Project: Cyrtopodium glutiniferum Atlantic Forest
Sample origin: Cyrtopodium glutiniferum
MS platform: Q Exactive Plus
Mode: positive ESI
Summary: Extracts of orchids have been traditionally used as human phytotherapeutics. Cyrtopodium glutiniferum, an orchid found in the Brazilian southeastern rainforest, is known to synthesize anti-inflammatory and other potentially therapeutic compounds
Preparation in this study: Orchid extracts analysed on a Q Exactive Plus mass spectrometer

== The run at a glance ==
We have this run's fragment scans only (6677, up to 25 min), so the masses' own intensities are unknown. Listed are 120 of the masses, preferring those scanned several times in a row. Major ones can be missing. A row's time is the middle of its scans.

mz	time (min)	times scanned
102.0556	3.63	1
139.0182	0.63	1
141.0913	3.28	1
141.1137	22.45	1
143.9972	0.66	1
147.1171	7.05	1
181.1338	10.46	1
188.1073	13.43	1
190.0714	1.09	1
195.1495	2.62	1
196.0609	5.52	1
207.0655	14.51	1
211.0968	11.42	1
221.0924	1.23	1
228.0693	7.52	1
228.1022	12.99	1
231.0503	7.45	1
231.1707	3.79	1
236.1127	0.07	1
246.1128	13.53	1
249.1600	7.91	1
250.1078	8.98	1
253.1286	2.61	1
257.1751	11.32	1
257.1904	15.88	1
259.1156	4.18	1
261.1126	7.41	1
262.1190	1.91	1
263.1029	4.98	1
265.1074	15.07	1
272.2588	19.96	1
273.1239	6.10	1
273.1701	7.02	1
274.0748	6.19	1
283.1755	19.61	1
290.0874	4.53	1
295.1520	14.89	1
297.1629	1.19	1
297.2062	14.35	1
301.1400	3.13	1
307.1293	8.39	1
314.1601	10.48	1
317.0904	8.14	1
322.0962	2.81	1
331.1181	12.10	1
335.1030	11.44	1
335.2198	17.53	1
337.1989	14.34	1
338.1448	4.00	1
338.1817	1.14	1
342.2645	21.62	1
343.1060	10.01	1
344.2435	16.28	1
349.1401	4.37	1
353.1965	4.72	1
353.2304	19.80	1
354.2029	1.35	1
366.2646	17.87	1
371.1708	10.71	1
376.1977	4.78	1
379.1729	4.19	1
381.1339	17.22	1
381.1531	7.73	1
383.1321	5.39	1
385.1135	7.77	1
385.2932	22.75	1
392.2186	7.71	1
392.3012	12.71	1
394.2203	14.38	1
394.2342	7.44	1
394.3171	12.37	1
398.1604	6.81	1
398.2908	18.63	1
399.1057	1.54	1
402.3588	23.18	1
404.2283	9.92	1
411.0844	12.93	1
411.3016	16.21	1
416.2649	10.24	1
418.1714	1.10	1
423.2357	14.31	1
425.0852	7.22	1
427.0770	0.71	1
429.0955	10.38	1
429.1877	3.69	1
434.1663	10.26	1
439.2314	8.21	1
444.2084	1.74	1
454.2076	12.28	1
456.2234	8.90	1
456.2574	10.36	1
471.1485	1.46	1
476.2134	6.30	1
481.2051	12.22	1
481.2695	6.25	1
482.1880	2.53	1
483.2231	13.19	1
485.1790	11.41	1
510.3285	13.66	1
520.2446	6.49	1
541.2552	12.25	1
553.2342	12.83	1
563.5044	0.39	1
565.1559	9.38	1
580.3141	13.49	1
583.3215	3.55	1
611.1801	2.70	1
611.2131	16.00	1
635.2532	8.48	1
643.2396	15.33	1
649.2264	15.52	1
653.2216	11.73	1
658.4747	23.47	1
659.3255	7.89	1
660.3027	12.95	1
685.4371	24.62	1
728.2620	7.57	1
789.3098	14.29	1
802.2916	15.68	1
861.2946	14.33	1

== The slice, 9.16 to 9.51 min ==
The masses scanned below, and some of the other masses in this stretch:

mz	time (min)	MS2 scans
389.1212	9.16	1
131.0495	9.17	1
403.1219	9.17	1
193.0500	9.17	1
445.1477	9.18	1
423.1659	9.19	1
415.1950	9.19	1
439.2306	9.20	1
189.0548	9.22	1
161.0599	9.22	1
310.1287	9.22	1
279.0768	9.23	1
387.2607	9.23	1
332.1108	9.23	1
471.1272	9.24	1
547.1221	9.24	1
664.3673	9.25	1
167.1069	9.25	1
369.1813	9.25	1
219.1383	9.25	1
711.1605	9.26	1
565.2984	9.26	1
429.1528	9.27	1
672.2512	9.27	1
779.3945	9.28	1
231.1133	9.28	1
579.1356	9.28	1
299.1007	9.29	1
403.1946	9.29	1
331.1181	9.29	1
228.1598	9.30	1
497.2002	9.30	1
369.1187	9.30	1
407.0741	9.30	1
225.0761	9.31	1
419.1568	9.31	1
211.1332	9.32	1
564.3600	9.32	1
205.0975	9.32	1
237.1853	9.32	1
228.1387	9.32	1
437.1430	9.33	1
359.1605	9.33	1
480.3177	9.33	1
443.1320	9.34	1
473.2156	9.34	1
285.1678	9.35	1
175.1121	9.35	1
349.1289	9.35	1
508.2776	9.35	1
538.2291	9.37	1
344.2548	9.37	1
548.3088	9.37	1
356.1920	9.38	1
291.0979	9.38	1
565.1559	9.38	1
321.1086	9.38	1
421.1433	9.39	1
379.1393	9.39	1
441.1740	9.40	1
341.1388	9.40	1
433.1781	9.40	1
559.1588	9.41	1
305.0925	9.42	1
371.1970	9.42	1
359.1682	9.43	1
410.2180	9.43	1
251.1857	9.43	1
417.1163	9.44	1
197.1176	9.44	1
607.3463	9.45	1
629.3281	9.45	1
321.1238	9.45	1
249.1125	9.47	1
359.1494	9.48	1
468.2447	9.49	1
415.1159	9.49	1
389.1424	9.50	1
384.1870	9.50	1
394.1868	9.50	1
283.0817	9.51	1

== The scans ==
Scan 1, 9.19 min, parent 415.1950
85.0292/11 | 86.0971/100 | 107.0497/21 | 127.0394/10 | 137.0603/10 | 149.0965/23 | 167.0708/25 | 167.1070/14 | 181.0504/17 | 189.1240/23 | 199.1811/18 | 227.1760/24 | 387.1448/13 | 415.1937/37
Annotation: Fragments with one fitting formula: 149.0965 C10H13O+, 127.0394 C6H7O3+, 107.0497 C7H7O+, 86.0971 C5H12N+, 85.0292 C4H5O2+. Possible markers: 86.0971 (leucine or isoleucine immonium). No formula scored well. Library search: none.

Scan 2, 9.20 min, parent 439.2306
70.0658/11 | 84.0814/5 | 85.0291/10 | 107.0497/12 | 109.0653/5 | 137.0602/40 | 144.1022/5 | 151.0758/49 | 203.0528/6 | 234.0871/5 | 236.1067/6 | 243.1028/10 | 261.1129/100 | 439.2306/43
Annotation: Fragments with one fitting formula: 144.1022 C7H14NO2+, 109.0653 C7H9O+, 107.0497 C7H7O+, 85.0291 C4H5O2+, 84.0814 C5H10N+, 70.0658 C4H8N+. No formula scored well. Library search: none.

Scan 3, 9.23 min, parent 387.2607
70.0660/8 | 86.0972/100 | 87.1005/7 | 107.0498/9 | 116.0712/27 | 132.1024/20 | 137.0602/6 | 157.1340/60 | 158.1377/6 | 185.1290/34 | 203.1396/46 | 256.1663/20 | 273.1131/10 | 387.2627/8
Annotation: Likely formula C18H34N4O5 ([M+H]+, ion C18H35N4O5+). Confidence 0.92. Class: Polypeptides.
Peaks: 70.0660 C4H8N+; 86.0972 C5H12N+; 107.0498 C7H7O+; 116.0712 C5H10NO2+; 132.1024 C6H14NO2+; 137.0602 C8H9O2+; 157.1340 C8H17N2O+; 185.1290 C9H17N2O2+; 203.1396 C9H19N2O3+; 256.1663 C12H22N3O3+; 387.2627 C18H35N4O5+ precursor
Ranked candidates for C18H34N4O5 [M+H]+: CCC(C)C(N)C(=O)NC(C)C(=O)NC(C)C(=O)NC(C(=O)O)C(C)CC (0.05); CC(C)CC(N)C(=O)NC(C)C(=O)NC(C)C(=O)NC(CC(C)C)C(=O)O (in silico) (0.04); CC(C)CC(NC(=O)C(C)NC(=O)C(CC(C)C)NC(=O)C(C)N)C(=O)O (0.04); something else (0.87)

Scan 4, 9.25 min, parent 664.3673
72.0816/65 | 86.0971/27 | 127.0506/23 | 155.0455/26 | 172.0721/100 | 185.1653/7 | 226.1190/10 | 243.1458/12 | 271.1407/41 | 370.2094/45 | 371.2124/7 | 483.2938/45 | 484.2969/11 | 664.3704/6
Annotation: Likely formula C31H49N7O9 ([M+H]+, ion C31H50N7O9+). Confidence 0.98.
Peaks: 72.0816 C4H10N+; 86.0971 C5H12N+; 127.0506 C5H7N2O2+; 155.0455 C6H7N2O3+; 172.0721 C6H10N3O3+; 185.1653 C10H21N2O+; 226.1190 C10H16N3O3+; 243.1458 C10H19N4O3+; 483.2938 C22H39N6O6+; 664.3704 C31H50N7O9+ precursor

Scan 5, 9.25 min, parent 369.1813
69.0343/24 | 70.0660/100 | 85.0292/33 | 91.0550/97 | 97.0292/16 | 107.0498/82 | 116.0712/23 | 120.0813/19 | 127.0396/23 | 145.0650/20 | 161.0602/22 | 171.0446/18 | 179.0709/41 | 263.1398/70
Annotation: Likely formula C21H24N2O4 ([M+H]+, ion C21H25N2O4+). Confidence 0.96.
Peaks: 69.0343 C4H5O+; 70.0660 C4H8N+; 85.0292 C4H5O2+; 91.0550 C7H7+; 97.0292 C5H5O2+; 107.0498 C7H7O+; 116.0712 C5H10NO2+; 120.0813 C8H10N+; 127.0396 C6H7O3+; 145.0650 C10H9O+; 161.0602 C10H9O2+; 171.0446 C11H7O2+; 179.0709 C10H11O3+; 263.1398 C14H19N2O3+

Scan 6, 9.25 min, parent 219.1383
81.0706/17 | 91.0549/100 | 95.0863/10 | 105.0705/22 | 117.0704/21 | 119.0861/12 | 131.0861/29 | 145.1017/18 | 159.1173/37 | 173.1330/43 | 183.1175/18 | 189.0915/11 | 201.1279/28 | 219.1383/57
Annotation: The ion is C14H19O2+. Confidence 1.00.
Peaks: 81.0706 C6H9+; 91.0549 C7H7+; 95.0863 C7H11+; 105.0705 C8H9+; 117.0704 C9H9+; 119.0861 C9H11+; 131.0861 C10H11+ loss of C4H8O2; 145.1017 C11H13+ loss of C3H6O2; 159.1173 C12H15+ loss of C2H4O2; 173.1330 C13H17+ loss of CH2O2; 183.1175 C14H15+ loss of 2 H2O; 189.0915 C12H13O2+ loss of C2H6; 201.1279 C14H17O+ loss of H2O; 219.1383 C14H19O2+ precursor

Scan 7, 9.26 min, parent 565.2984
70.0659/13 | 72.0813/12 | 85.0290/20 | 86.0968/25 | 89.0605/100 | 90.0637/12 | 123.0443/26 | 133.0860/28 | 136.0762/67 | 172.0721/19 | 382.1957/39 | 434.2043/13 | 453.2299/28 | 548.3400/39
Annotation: Likely formula C26H40N6O8 ([M+H]+, ion C26H41N6O8+). This scan alone may not settle the call. Confidence 0.89.
Peaks: 70.0659 C4H8N+; 72.0813 C4H10N+; 85.0290 C4H5O2+; 86.0968 C5H12N+; 89.0605 C4H9O2+; 123.0443 C7H7O2+; 133.0860 C6H13O3+; 136.0762 C8H10NO+; 172.0721 C6H10N3O3+; 382.1957 C13H28N5O8+

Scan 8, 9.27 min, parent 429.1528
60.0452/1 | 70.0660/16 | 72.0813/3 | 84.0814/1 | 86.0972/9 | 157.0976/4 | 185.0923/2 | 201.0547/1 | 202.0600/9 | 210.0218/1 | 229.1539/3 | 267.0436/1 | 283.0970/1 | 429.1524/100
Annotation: Fragments with one fitting formula: 157.0976 C7H13N2O2+, 86.0972 C5H12N+, 84.0814 C5H10N+, 72.0813 C4H10N+, 70.0660 C4H8N+, 60.0452 C2H6NO+. Possible markers: 86.0972 (leucine or isoleucine immonium), 70.0660 (proline immonium). No formula scored well. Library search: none.

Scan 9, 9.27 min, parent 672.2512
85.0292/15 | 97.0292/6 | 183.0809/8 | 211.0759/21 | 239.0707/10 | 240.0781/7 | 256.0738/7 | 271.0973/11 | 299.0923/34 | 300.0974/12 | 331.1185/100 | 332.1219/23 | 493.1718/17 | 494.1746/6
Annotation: Likely formula C30H38O16 ([M+NH4]+, ion C30H42NO16+). Confidence 0.98. Class: Organooxygen compounds.
Peaks: 85.0292 C4H5O2+; 97.0292 C5H5O2+; 183.0809 C13H11O+; 211.0759 C14H11O2+; 239.0707 C15H11O3+; 271.0973 C16H15O4+; 299.0923 C17H15O5+; 331.1185 C18H19O6+; 493.1718 C24H29O11+

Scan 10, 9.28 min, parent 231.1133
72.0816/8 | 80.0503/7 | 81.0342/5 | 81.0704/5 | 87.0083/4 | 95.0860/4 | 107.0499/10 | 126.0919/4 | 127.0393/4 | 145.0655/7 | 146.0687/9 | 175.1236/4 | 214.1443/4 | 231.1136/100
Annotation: Ion formula probably C13H15N2O2+. Confidence 0.68.
Peaks: 72.0816 C4H10N+; 80.0503 C5H6N+; 81.0342 C5H5O+; 81.0704 C6H9+; 95.0860 C7H11+; 107.0499 C7H7O+; 126.0919 C7H12NO+; 145.0655 C10H9O+ loss of C3H6N2O; 175.1236 C11H15N2+ loss of C2O2; 231.1136 C13H15N2O2+ precursor

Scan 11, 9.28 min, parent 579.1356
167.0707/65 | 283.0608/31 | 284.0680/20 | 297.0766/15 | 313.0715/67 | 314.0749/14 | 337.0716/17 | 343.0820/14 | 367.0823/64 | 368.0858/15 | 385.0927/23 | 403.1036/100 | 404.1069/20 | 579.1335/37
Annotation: Likely formula C26H26O15 ([M+H]+, ion C26H27O15+). Confidence 1.00.
Peaks: 167.0707 C9H11O3+; 283.0608 C16H11O5+; 297.0766 C17H13O5+; 313.0715 C17H13O6+; 337.0716 C19H13O6+; 367.0823 C20H15O7+; 385.0927 C20H17O8+; 403.1036 C20H19O9+; 579.1335 C26H27O15+ precursor

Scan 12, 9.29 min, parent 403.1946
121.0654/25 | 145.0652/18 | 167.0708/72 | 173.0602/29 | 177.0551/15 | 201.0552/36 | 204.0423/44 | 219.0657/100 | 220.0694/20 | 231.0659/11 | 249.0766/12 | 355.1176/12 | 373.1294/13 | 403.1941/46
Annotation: Fragments with one fitting formula: 145.0652 C10H9O+, 121.0654 C8H9O+. No formula scored well. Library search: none.

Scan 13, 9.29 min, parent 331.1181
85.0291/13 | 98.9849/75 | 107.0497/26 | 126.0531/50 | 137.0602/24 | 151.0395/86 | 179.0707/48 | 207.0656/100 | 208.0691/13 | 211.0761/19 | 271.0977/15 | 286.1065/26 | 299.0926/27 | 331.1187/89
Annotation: Likely formula C18H18O6 ([M+H]+, ion C18H19O6+). Confidence 0.79.
Peaks: 85.0291 C4H5O2+; 107.0497 C7H7O+; 137.0602 C8H9O2+; 151.0395 C8H7O3+; 179.0707 C10H11O3+; 207.0656 C11H11O4+; 211.0761 C14H11O2+; 271.0977 C16H15O4+ loss of C2H4O2; 299.0926 C17H15O5+ loss of CH4O; 331.1187 C18H19O6+ precursor

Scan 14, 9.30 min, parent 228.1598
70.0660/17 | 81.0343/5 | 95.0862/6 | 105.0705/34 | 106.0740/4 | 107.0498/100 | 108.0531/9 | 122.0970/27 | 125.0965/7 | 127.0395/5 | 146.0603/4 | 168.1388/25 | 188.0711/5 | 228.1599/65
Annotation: The ion is C12H22NO3+. Confidence 1.00.
Peaks: 70.0660 C4H8N+; 81.0343 C5H5O+; 95.0862 C7H11+; 105.0705 C8H9+; 107.0498 C7H7O+; 122.0970 C8H12N+; 125.0965 C8H13O+; 127.0395 C6H7O3+; 168.1388 C10H18NO+ loss of C2H4O2; 228.1599 C12H22NO3+ precursor

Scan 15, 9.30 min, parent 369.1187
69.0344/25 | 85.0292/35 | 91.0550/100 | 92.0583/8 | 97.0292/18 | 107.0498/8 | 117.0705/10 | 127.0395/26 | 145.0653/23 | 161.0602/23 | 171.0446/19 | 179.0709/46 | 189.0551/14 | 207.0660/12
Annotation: The ion is C17H21O9+. Confidence 0.99.
Peaks: 69.0344 C4H5O+; 85.0292 C4H5O2+; 91.0550 C7H7+; 97.0292 C5H5O2+; 107.0498 C7H7O+; 117.0705 C9H9+; 127.0395 C6H7O3+; 145.0653 C10H9O+; 161.0602 C10H9O2+; 171.0446 C11H7O2+; 179.0709 C10H11O3+; 189.0551 C11H9O3+; 207.0660 C11H11O4+

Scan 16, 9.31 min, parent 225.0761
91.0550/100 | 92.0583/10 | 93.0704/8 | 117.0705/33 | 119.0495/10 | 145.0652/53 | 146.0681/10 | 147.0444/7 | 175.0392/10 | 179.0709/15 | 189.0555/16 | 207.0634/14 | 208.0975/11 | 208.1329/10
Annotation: Likely formula C11H12O5 ([M+H]+, ion C11H13O5+). Confidence 0.99.
Peaks: 91.0550 C7H7+; 93.0704 C7H9+; 117.0705 C9H9+; 119.0495 C8H7O+; 145.0652 C10H9O+ loss of CH4O4; 147.0444 C9H7O2+ loss of C2H6O3; 175.0392 C10H7O3+; 179.0709 C10H11O3+ loss of CH2O2; 189.0555 C11H9O3+ loss of 2 H2O

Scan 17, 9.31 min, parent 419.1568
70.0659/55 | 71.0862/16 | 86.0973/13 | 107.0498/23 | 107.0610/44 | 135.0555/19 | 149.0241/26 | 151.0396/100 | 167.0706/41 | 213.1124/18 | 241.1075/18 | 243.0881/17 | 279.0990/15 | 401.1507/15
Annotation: Fragments with one fitting formula: 107.0610 C6H7N2+, 107.0498 C7H7O+, 86.0973 C5H12N+, 71.0862 C5H11+, 70.0659 C4H8N+. Possible markers: 70.0659 (proline immonium). Tentative formulas, best first: C19H23N4O7+, score 0.44. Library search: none.

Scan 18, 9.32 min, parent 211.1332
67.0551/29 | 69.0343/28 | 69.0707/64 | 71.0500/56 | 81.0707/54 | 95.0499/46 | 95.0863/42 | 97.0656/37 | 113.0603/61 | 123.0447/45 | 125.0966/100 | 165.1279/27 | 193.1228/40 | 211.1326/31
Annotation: Likely formula C12H18O3 ([M+H]+, ion C12H19O3+). Confidence 0.81.
Peaks: 67.0551 C5H7+; 69.0343 C4H5O+; 69.0707 C5H9+; 71.0500 C4H7O+; 81.0707 C6H9+; 95.0499 C6H7O+; 95.0863 C7H11+; 97.0656 C6H9O+; 113.0603 C6H9O2+ loss of C6H10O; 123.0447 C7H7O2+ loss of C5H12O; 125.0966 C8H13O+ loss of C4H6O2; 165.1279 C11H17O+ loss of CH2O2; 193.1228 C12H17O2+ loss of H2O; 211.1326 C12H19O3+ precursor

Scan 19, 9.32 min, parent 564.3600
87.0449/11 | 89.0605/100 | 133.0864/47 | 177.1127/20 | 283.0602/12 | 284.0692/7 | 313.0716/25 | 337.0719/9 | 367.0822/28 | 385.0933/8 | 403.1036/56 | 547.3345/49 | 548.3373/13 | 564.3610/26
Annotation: [M+NH4]+ of C24H50O13; probably dodecaethylene glycol, OCCOCCOCCOCCOCCOCCOCCOCCOCCOCCOCCOCCO or a near isomer. Confidence 0.84. Class: Organooxygen compounds.
Peaks: 87.0449 C4H7O2+; 89.0605 C4H9O2+; 133.0864 C6H13O3+; 177.1127 C8H17O4+; 547.3345 C24H51O13+ loss of NH3; 564.3610 C24H54NO13+ precursor
Ranked candidates for C24H50O13 [M+NH4]+: dodecaethylene glycol, OCCOCCOCCOCCOCCOCCOCCOCCOCCOCCOCCOCCO (0.39); something else (0.61)

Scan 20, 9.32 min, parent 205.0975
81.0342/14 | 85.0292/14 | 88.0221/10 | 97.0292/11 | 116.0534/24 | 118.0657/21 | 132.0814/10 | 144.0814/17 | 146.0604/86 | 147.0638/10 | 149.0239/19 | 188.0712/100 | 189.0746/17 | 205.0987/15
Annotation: [M+H]+ of C11H12N2O2. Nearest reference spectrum Tryptophan, NC(Cc1c[nH]c2ccccc12)C(=O)O; the fit is partial, so an isomer is as likely. Alternative with the same formula: O=C(O)CNCc1c[nH]c2ccccc12.
Peaks: 118.0657 C8H8N+ loss of C3H5NO2; 132.0814 C9H10N+ loss of C2H3NO2; 144.0814 C10H10N+ loss of CH3NO2; 146.0604 C9H8NO+ loss of C2H5NO; 188.0712 C11H10NO2+ loss of NH3; 205.0987 C11H13N2O2+ precursor

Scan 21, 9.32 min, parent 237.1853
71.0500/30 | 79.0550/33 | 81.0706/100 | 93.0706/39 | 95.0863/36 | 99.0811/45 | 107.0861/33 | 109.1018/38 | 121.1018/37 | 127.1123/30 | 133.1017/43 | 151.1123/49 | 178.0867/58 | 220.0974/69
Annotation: The ion is C15H25O2+. Confidence 1.00.
Peaks: 71.0500 C4H7O+; 79.0550 C6H7+; 81.0706 C6H9+; 93.0706 C7H9+; 95.0863 C7H11+; 99.0811 C6H11O+; 107.0861 C8H11+; 109.1018 C8H13+; 121.1018 C9H13+; 127.1123 C8H15O+; 133.1017 C10H13+; 151.1123 C10H15O+ loss of C5H10O

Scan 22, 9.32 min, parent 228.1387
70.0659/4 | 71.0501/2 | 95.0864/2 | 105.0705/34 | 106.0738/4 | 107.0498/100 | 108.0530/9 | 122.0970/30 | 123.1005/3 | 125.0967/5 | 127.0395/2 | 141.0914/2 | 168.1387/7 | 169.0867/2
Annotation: Likely formula C15H17NO ([M+H]+, ion C15H18NO+). Confidence 1.00.
Peaks: 70.0659 C4H8N+; 105.0705 C8H9+; 107.0498 C7H7O+; 122.0970 C8H12N+; 125.0967 C8H13O+
Ranked candidates for C15H17NO [M+H]+: 4-[(2-phenylethylamino)methyl]phenol, Oc1ccc(CNCCc2ccccc2)cc1 (0.34); 2-[(2-phenylethylamino)methyl]phenol, Oc1ccccc1CNCCc1ccccc1 (0.06); something else (0.60)

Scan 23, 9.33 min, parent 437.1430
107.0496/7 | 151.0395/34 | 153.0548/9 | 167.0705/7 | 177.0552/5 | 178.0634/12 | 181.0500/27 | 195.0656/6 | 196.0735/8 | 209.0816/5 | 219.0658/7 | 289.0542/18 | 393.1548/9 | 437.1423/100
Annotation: Likely formula C19H26O10 ([M+Na]+, ion C19H26NaO10+). Confidence 0.96.
Peaks: 107.0496 C7H7O+; 151.0395 C8H7O3+; 153.0548 C8H9O3+; 167.0705 C9H11O3+; 177.0552 C10H9O3+; 178.0634 C10H10O3+•; 181.0500 C9H9O4+; 195.0656 C10H11O4+; 196.0735 C10H12O4+•; 209.0816 C11H13O4+; 219.0658 C12H11O4+; 289.0542 C9H14NaO9+; 393.1548 C18H26NaO8+ loss of CO2; 437.1423 C19H26NaO10+ precursor
Ranked candidates for C19H26O10 [M+Na]+: CC(CCc1ccc(O)cc1)OC1OC(COC(=O)CC(=O)O)C(O)C(O)C1O (in silico) (0.10); CC(C)c1ccc(CO)c(OC2OC(COC(=O)CC(=O)O)C(O)C(O)C2O)c1 (0.04); something else (0.86)

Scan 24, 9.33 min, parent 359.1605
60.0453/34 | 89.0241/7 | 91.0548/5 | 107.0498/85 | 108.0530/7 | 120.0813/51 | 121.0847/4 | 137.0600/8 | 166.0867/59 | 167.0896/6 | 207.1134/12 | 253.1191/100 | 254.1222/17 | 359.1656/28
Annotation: Likely formula C19H22N2O5 ([M+H]+, ion C19H23N2O5+). Confidence 0.96.
Peaks: 60.0453 C2H6NO+; 89.0241 C3H5O3+; 91.0548 C7H7+; 107.0498 C7H7O+; 120.0813 C8H10N+; 137.0600 C8H9O2+; 166.0867 C9H12NO2+; 207.1134 C11H15N2O2+; 253.1191 C12H17N2O4+; 359.1656 C19H23N2O5+ precursor

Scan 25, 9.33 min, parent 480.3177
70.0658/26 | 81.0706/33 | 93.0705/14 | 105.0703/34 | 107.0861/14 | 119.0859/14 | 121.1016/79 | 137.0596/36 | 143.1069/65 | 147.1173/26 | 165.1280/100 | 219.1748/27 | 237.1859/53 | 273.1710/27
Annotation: The ion is C23H46NO9+. Confidence 0.96.
Peaks: 81.0706 C6H9+; 93.0705 C7H9+; 105.0703 C8H9+; 107.0861 C8H11+; 119.0859 C9H11+; 121.1016 C9H13+; 137.0596 C8H9O2+; 143.1069 C8H15O2+; 147.1173 C11H15+; 165.1280 C11H17O+; 219.1748 C15H23O+; 237.1859 C15H25O2+; 273.1710 C14H25O5+

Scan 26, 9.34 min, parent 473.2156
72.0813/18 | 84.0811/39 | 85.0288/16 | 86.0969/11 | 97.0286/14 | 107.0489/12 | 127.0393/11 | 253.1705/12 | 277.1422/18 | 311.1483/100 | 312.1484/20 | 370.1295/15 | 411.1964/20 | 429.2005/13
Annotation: Fragments with one fitting formula: 127.0393 C6H7O3+, 97.0286 C5H5O2+, 86.0969 C5H12N+, 85.0288 C4H5O2+, 84.0811 C5H10N+, 72.0813 C4H10N+. Possible markers: 84.0811 (lysine or pipecolate immonium). No formula scored well. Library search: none.

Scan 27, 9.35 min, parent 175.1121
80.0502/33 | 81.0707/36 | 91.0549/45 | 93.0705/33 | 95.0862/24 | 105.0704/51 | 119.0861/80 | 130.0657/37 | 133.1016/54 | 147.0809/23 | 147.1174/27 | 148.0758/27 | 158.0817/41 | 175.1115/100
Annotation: Precursor ion composition C12H15O+; no structure assigned.
Peaks: 81.0707 C6H9+ loss of C6H6O; 91.0549 C7H7+ loss of C5H8O; 93.0705 C7H9+ loss of C5H6O; 95.0862 C7H11+ loss of C5H4O; 105.0704 C8H9+ loss of C4H6O; 119.0861 C9H11+ loss of C3H4O; 133.1016 C10H13+ loss of C2H2O; 147.0809 C10H11O+ loss of C2H4; 147.1174 C11H15+ loss of CO; 175.1115 C12H15O+ precursor

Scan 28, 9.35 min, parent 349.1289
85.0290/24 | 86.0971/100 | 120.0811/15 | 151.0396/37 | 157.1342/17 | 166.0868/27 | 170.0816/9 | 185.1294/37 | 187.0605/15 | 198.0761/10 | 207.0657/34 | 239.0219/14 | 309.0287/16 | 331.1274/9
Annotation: Fragments with one fitting formula: 157.1342 C8H17N2O+, 120.0811 C8H10N+, 86.0971 C5H12N+, 85.0290 C4H5O2+. Possible markers: 120.0811 (phenylalanine immonium), 86.0971 (leucine or isoleucine immonium). No formula scored well. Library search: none.

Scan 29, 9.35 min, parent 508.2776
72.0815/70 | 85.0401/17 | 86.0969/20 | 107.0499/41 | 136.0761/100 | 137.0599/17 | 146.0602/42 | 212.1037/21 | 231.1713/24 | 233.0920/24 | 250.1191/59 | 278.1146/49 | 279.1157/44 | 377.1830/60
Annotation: Likely formula C24H37N5O7 ([M+H]+, ion C24H38N5O7+). Confidence 0.99.
Peaks: 72.0815 C4H10N+; 85.0401 C3H5N2O+; 86.0969 C5H12N+; 107.0499 C7H7O+; 136.0761 C8H10NO+; 137.0599 C8H9O2+; 146.0602 C9H8NO+; 212.1037 C9H14N3O3+; 231.1713 C11H23N2O3+; 233.0920 C10H11N5O2+•; 250.1191 C12H16N3O3+; 278.1146 C13H16N3O4+; 377.1830 C18H25N4O5+

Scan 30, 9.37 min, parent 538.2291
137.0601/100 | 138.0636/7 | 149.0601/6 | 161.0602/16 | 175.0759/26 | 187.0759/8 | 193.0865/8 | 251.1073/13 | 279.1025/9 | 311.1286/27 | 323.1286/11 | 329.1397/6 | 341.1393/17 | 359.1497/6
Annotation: Level 2: Dehydrodiconiferyl alcohol 4-O-beta-D-glucopyranoside | C26H32O11 | [M+NH4]+ | COc1cc(C2Oc3c(OC)cc(C=CCO)cc3C2CO)ccc1OC1OC(CO)C(O)C(O)C1O Isomers are not excluded.
Peaks: 137.0601 C8H9O2+; 149.0601 C9H9O2+; 161.0602 C10H9O2+; 175.0759 C11H11O2+; 187.0759 C12H11O2+; 193.0865 C11H13O3+; 251.1073 C17H15O2+; 279.1025 C18H15O3+; 311.1286 C19H19O4+; 329.1397 C19H21O5+; 341.1393 C20H21O5+; 359.1497 C20H23O6+

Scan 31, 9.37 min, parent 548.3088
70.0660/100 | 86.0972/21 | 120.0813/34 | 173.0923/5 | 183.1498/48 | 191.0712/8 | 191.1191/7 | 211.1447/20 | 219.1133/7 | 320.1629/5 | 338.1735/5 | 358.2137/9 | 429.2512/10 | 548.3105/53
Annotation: Likely formula C27H41N5O7 ([M+H]+, ion C27H42N5O7+). Confidence 1.00.
Peaks: 70.0660 C4H8N+; 86.0972 C5H12N+; 120.0813 C8H10N+; 173.0923 C7H13N2O3+; 183.1498 C10H19N2O+; 191.0712 C11H11O3+; 191.1191 C11H15N2O+; 211.1447 C11H19N2O2+; 219.1133 C12H15N2O2+; 320.1629 C16H22N3O4+; 338.1735 C16H24N3O5+; 358.2137 C20H28N3O3+; 429.2512 C23H33N4O4+; 548.3105 C27H42N5O7+ precursor
Ranked candidates for C27H41N5O7 [M+H]+: CCC(C)C(NC(=O)C1CCCN1)C(=O)NC(Cc1ccccc1)C(=O)NC(C)C(=O)NC(C(=O)O)C(C)O (in silico) (0.19); something else (0.81)

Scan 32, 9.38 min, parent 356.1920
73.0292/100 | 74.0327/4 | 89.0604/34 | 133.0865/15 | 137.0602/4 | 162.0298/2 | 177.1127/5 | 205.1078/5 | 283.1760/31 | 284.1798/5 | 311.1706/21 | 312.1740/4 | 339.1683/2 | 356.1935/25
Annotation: Likely formula C14H26O9 ([M+NH4]+, ion C14H30NO9+). Confidence 0.80.
Peaks: 73.0292 C3H5O2+; 89.0604 C4H9O2+; 133.0865 C6H13O3+; 137.0602 C8H9O2+; 177.1127 C8H17O4+; 205.1078 C9H17O5+; 283.1760 C12H27O7+ loss of C2H3NO2; 356.1935 C14H30NO9+ precursor
Ranked candidates for C14H26O9 [M+NH4]+: O=C(O)CCOCCOCCOCCOCCOCCC(=O)O (0.19); O=COCCOCCOCCOCCOCCOCCOC=O (in silico) (0.14); something else (0.67)

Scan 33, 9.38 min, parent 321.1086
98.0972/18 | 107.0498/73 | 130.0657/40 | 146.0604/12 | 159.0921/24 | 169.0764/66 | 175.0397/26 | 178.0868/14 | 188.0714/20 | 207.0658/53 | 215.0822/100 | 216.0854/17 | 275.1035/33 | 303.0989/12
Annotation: Likely formula C15H16N2O6 ([M+H]+, ion C15H17N2O6+). Confidence 1.00.
Peaks: 98.0972 C6H12N+; 107.0498 C7H7O+; 130.0657 C9H8N+; 146.0604 C9H8NO+; 159.0921 C10H11N2+; 169.0764 C11H9N2+; 175.0397 C10H7O3+; 178.0868 C10H12NO2+; 188.0714 C11H10NO2+; 207.0658 C11H11O4+; 215.0822 C12H11N2O2+; 275.1035 C14H15N2O4+ loss of CH2O2; 303.0989 C15H15N2O5+ loss of H2O
Ranked candidates for C15H16N2O6 [M+H]+: O=C(O)CC(NC(Cc1c[nH]c2ccccc12)C(=O)O)C(=O)O (0.14); O=C(O)CC(O)C(=O)NC(Cc1c[nH]c2ccccc12)C(=O)O (in silico) (0.08); something else (0.78)

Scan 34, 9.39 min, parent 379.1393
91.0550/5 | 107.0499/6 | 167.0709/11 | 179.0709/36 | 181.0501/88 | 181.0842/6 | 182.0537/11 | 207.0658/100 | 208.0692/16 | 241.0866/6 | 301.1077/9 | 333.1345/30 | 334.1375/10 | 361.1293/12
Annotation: Likely formula C19H22O8 ([M+H]+, ion C19H23O8+). Confidence 0.94.
Peaks: 91.0550 C7H7+; 107.0499 C7H7O+; 167.0709 C9H11O3+; 179.0709 C10H11O3+; 181.0501 C9H9O4+; 207.0658 C11H11O4+; 241.0866 C15H13O3+; 333.1345 C18H21O6+ loss of CH2O2; 361.1293 C19H21O7+ loss of H2O
Ranked candidates for C19H22O8 [M+H]+: COc1cc(C(=O)C(CO)c2cc(OC)c(O)c(OC)c2)cc(OC)c1O (0.18); COc1cc(C(=O)C(CO)Oc2c(OC)cccc2OC)cc(OC)c1O (0.07); something else (0.75)

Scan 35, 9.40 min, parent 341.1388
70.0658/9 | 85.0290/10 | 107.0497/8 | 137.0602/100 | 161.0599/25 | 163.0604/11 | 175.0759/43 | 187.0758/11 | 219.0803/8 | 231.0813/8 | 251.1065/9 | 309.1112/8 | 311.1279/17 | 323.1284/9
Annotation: The ion is C20H21O5+. Confidence 1.00.
Peaks: 85.0290 C4H5O2+; 107.0497 C7H7O+; 137.0602 C8H9O2+; 161.0599 C10H9O2+; 163.0604 C6H11O5+; 175.0759 C11H11O2+; 187.0758 C12H11O2+; 231.0813 C17H11O+

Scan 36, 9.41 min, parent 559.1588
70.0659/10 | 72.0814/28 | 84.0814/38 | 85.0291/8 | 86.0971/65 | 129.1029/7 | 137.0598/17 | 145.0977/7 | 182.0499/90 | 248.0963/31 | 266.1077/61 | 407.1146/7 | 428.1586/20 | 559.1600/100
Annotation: Appears at about the same time as scan 30, and the two masses fit one molecule, C26H32O11, as [M+NH4]+ there and [M+K]+ here. Without that clue: Fragments with one fitting formula: 145.0977 C6H13N2O2+, 129.1029 C6H13N2O+, 86.0971 C5H12N+, 85.0291 C4H5O2+, 84.0814 C5H10N+, 72.0814 C4H10N+, 70.0659 C4H8N+. Possible markers: 86.0971 (leucine or isoleucine immonium), 84.0814 (lysine or pipecolate immonium). No formula scored well. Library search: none.

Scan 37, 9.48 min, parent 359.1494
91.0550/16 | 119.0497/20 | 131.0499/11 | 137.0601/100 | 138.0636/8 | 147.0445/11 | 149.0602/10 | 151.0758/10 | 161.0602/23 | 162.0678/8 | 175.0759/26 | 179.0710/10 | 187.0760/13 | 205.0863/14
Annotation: Tentatively COc1cc(C(O)C(CO)Oc2ccc(C=CCO)cc2OC)ccc1O (C20H24O7, [M+H-H2O]+). Confidence 0.59.
Peaks: 91.0550 C7H7+; 119.0497 C8H7O+; 131.0499 C9H7O+; 137.0601 C8H9O2+; 147.0445 C9H7O2+; 149.0602 C9H9O2+; 151.0758 C9H11O2+; 161.0602 C10H9O2+; 175.0759 C11H11O2+; 179.0710 C10H11O3+; 187.0760 C12H11O2+; 205.0863 C12H13O3+
Ranked candidates for C20H24O7 [M+H-H2O]+: COc1cc(C(O)C(CO)Oc2ccc(C=CCO)cc2OC)ccc1O (0.59); something else (0.41)

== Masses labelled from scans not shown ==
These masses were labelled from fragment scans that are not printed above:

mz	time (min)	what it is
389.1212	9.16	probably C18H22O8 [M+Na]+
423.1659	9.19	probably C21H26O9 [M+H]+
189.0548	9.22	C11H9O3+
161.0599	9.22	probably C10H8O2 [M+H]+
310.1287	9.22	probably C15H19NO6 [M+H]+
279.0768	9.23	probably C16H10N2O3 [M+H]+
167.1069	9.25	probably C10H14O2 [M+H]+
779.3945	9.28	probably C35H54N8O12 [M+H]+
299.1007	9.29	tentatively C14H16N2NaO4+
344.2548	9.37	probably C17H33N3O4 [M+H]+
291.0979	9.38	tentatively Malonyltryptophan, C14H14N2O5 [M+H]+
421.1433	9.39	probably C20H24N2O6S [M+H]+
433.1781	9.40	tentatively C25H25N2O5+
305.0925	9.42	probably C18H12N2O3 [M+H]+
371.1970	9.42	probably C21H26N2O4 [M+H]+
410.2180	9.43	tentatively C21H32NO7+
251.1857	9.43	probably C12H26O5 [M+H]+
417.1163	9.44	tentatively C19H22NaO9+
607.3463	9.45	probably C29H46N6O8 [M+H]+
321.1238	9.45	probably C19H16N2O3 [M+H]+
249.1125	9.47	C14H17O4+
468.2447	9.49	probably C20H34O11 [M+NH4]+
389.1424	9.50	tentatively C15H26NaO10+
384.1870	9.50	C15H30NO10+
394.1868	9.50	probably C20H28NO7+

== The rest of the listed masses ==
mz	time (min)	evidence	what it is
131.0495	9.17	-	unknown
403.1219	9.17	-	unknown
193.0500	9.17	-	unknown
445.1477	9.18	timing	probably [M+Na]+ of the molecule that gives 423.1659 (C21H26O9)
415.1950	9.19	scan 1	unknown
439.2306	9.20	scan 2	unknown
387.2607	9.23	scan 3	probably C18H34N4O5 [M+H]+
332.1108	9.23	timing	probably [M+Na]+ of the molecule that gives 310.1287 (C15H19NO6)
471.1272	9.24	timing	probably [2M+Na]+ of the molecule that gives 225.0761 (C11H12O5)
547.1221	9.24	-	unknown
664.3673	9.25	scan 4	probably C31H49N7O9 [M+H]+
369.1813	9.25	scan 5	probably C21H24N2O4 [M+H]+
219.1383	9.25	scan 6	C14H19O2+
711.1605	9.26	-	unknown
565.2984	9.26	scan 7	probably C26H40N6O8 [M+H]+
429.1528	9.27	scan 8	unknown
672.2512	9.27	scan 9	probably C30H38O16 [M+NH4]+
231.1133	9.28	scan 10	tentatively C13H15N2O2+
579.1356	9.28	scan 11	probably C26H26O15 [M+H]+
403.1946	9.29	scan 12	unknown
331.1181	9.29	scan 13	probably C18H18O6 [M+H]+
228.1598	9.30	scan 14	C12H22NO3+
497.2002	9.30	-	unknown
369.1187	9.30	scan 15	C17H21O9+
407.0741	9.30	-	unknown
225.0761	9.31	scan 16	probably C11H12O5 [M+H]+
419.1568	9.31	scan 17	unknown
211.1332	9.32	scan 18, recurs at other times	probably C12H18O3 [M+H]+ (perhaps background, or a peak's tail)
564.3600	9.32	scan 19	likely dodecaethylene glycol or an isomer, C24H50O13 [M+NH4]+, usually a lab contaminant
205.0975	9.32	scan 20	tentatively Tryptophan or an isomer, C11H12N2O2 [M+H]+
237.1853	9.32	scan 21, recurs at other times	C15H25O2+ (perhaps background, or a peak's tail)
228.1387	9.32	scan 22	probably C15H17NO [M+H]+
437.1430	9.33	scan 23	probably C19H26O10 [M+Na]+
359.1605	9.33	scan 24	probably C19H22N2O5 [M+H]+
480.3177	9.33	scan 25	C23H46NO9+
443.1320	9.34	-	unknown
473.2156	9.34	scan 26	unknown
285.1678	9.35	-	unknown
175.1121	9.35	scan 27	C12H15O+
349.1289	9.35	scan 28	unknown
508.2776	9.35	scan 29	probably C24H37N5O7 [M+H]+
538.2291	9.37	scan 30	putatively Dehydrodiconiferyl alcohol 4-O-beta-D-glucopyranoside or an isomer, C26H32O11 [M+NH4]+
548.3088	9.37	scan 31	probably C27H41N5O7 [M+H]+
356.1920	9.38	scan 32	probably C14H26O9 [M+NH4]+
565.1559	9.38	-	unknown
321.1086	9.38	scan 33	probably C15H16N2O6 [M+H]+
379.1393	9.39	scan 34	probably C19H22O8 [M+H]+
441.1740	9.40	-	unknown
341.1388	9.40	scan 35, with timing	probably [M+H-2H2O]+ of the molecule that gives 359.1494 (tentatively COc1cc(C(O)C(CO)Oc2ccc(C=CCO)cc2OC)ccc1O)
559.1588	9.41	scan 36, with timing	probably [M+K]+ of the molecule that gives 538.2291 (C26H32O11)
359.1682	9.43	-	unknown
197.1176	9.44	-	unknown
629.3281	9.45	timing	probably [M+Na]+ of the molecule that gives 607.3463 (C29H46N6O8)
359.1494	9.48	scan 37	tentatively COc1cc(C(O)C(CO)Oc2ccc(C=CCO)cc2OC)ccc1O, C20H24O7 [M+H-H2O]+
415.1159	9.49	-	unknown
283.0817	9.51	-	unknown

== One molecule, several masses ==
- At 9.19 min, 2 masses probably come from one molecule, C21H26O9: 423.1659 [M+H]+ and 445.1477 [M+Na]+.
- At 9.22 min, 2 masses probably come from one molecule, C15H19NO6: 310.1287 [M+H]+ and 332.1108 [M+Na]+.
- At 9.31 min, 2 masses probably come from one molecule, C11H12O5: 225.0761 [M+H]+ and 471.1272 [2M+Na]+.
- At 9.37 min, 2 masses probably come from one molecule, putatively Dehydrodiconiferyl alcohol 4-O-beta-D-glucopyranoside or an isomer (C26H32O11): 538.2291 [M+NH4]+ and 559.1588 [M+K]+.
- At 9.45 min, 2 masses probably come from one molecule, C29H46N6O8: 607.3463 [M+H]+ and 629.3281 [M+Na]+.
- At 9.48 min, 2 masses probably come from one molecule, tentatively COc1cc(C(O)C(CO)Oc2ccc(C=CCO)cc2OC)ccc1O (C20H24O7): 359.1494 [M+H-H2O]+ and 341.1388 [M+H-2H2O]+.